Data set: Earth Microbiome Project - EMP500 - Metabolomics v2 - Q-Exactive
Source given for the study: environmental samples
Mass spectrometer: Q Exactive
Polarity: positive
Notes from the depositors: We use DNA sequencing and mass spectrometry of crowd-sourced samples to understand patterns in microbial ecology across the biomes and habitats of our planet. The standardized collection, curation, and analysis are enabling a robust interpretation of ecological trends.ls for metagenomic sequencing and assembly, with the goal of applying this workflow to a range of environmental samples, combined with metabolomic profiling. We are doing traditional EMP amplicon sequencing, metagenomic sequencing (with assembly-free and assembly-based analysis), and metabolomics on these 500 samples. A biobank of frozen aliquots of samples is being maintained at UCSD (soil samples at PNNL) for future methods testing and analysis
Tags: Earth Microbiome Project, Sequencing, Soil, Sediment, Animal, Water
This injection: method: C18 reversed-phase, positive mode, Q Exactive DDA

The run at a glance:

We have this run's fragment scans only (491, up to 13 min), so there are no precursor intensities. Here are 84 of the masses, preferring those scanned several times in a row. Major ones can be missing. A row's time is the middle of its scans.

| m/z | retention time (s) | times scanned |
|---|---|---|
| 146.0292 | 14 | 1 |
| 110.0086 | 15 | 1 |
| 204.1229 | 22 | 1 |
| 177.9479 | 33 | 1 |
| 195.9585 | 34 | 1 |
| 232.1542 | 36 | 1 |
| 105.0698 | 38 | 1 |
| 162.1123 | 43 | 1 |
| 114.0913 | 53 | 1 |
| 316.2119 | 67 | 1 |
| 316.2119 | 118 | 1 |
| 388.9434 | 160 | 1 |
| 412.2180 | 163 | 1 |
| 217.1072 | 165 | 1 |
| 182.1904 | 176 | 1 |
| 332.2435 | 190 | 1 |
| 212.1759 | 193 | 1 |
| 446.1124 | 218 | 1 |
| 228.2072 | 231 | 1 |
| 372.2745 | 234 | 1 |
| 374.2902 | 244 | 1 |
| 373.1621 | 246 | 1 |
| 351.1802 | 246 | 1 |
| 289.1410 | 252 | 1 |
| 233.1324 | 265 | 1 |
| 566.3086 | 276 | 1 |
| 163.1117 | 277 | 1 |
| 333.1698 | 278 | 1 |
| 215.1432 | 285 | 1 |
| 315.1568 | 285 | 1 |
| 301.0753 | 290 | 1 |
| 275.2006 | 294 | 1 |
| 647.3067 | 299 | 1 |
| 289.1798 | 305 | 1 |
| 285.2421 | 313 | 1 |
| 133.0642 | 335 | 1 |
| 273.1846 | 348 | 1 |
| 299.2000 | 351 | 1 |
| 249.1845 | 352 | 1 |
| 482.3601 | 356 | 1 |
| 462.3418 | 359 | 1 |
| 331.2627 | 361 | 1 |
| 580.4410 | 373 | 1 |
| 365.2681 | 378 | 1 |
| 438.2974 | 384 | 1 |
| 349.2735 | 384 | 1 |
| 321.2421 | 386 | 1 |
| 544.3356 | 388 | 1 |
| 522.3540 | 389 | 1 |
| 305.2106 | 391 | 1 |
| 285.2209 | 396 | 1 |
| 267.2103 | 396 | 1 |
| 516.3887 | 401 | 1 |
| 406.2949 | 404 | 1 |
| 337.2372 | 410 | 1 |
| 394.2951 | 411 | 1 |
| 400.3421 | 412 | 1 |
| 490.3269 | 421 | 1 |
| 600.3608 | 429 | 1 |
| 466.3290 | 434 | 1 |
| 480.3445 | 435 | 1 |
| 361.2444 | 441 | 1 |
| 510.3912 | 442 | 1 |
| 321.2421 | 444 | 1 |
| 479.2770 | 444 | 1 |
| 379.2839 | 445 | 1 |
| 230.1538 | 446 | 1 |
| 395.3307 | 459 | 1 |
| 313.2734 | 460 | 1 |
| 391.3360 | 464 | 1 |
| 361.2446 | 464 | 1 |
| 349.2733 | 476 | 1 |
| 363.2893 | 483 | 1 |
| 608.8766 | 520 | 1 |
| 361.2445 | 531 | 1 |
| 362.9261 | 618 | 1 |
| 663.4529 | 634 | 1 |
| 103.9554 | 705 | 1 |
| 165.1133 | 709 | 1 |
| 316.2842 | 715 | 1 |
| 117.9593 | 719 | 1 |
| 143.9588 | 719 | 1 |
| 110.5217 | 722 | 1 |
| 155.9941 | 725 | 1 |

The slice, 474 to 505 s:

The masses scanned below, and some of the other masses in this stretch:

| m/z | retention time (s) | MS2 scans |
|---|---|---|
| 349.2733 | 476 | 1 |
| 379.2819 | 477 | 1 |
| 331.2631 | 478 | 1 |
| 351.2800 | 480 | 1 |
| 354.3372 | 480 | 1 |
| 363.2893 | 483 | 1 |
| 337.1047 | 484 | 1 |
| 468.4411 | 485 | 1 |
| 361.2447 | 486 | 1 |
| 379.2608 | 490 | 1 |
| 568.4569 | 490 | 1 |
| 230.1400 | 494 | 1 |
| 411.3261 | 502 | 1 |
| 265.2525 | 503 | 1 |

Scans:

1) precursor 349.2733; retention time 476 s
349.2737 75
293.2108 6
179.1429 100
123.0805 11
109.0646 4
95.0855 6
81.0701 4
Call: Composition C22H37O3+; not identified further. Estimated probability 1.00.
Peaks:
349.2737 = precursor
293.2108 = C18H29O3+ loss of C4H8
179.1429 = C12H19O+ loss of C10H18O2
123.0805 = C8H11O+
109.0646 = C7H9O+
95.0855 = C7H11+
81.0701 = C6H9+

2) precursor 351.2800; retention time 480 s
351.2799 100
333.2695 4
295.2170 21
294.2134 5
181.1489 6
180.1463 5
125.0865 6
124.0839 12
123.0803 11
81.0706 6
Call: Best ion formula, uncertain: C22H37O3+. The selected precursor is its M+2 isotope peak.

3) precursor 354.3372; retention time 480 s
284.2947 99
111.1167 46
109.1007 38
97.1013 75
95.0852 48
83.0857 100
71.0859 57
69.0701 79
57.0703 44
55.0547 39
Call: Best ion formula, uncertain: C22H44NO2+. Estimated probability 0.71.
Peaks:
284.2947 = C18H38NO+ loss of C4H6O
111.1167 = C8H15+
109.1007 = C8H13+
97.1013 = C7H13+
95.0852 = C7H11+
83.0857 = C6H11+
71.0859 = C5H11+
69.0701 = C5H9+
57.0703 = C4H9+
55.0547 = C4H7+

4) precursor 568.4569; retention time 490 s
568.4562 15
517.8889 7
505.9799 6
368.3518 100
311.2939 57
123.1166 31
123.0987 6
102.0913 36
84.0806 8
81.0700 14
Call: Ion C33H62NO6+, likely [M+H]+ of C33H61NO6; structure open. Estimated probability 0.96. Class: Fatty Acyls.
Candidates for C33H61NO6 [M+H]+, with the chance of each:
CCCCCCCCCCCCCCCCCC(=O)OCCN1C(C)(C)CC(OC(=O)CCC(=O)O)CC1(C)C (in silico): 0.22
other: 0.78
Peaks:
568.4562 = precursor
368.3518 = C23H46NO2+
311.2939 = C20H39O2+
123.1166 = C9H15+
102.0913 = C5H12NO+
84.0806 = C5H10N+
81.0700 = C6H9+

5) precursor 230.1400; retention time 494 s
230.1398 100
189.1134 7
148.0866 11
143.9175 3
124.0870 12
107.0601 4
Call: Composition C12H16N5+; not identified further. Estimated probability 0.97.
Peaks:
230.1398 = precursor
189.1134 = C10H13N4+ loss of C2H3N
148.0866 = C8H10N3+ loss of C4H6N2
124.0870 = C6H10N3+ loss of C6H6N2
107.0601 = C6H7N2+ loss of C6H9N3

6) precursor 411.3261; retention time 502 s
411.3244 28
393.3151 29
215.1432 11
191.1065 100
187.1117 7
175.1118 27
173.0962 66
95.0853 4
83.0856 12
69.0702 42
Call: Composition C28H43O2+; not identified further. Estimated probability 1.00. Class: Steroids and steroid derivatives.
Candidates, with the chance of each:
Ergosterol peroxide, CC(C)C(C)C=CC(C)C1CCC2C1(C)CCC1C23C=CC2(CC(O)CCC12C)OO3 as [M+H-H2O]+: 0.26
C=C(CCC(C)C1CCC2C3=C(CCC21C)C1(C)CCC(O)CC1=CC3=O)C(C)C as [M+H]+ (in silico): 0.12
other: 0.62
Peaks:
411.3244 = precursor
393.3151 = C28H41O+ loss of H2O
215.1432 = C15H19O+ loss of C13H24O
191.1065 = C12H15O2+
187.1117 = C13H15O+
175.1118 = C12H15O+
173.0962 = C12H13O+
95.0853 = C7H11+
83.0856 = C6H11+
69.0702 = C5H9+

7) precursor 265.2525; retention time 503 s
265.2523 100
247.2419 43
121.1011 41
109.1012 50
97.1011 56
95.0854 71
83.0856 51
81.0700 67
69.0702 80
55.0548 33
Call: [M+H-H2O]+ of FA 18:1, C18H34O2; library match, given at the level the spectrum supports. Class: fatty acid.
Peaks:
265.2523 = precursor
247.2419 = C18H31+ loss of H2O
121.1011 = C9H13+ loss of C9H20O
109.1012 = C8H13+ loss of C10H20O
97.1011 = C7H13+ loss of C11H20O
95.0854 = C7H11+ loss of C11H22O
83.0856 = C6H11+ loss of C12H22O
81.0700 = C6H9+ loss of C12H24O
69.0702 = C5H9+ loss of C13H24O
55.0548 = C4H7+

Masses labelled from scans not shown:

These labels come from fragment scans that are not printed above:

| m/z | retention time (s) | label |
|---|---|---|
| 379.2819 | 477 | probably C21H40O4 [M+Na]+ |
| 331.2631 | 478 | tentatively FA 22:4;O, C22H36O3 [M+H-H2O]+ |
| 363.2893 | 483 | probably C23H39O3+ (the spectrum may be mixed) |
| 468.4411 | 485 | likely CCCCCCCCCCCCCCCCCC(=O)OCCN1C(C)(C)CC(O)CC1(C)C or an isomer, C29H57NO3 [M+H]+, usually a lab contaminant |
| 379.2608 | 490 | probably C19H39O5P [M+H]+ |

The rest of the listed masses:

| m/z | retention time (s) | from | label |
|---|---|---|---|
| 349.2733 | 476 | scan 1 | C22H37O3+ |
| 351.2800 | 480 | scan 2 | perhaps an isotope peak of C22H37O3+ |
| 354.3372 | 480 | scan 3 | tentatively C22H44NO2+ |
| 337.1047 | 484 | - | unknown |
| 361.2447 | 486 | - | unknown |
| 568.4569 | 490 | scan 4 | probably C33H61NO6 [M+H]+ |
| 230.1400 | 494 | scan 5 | C12H16N5+ |
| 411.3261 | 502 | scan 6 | C28H43O2+ |
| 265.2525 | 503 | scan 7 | putatively FA 18:1, C18H34O2 [M+H-H2O]+ |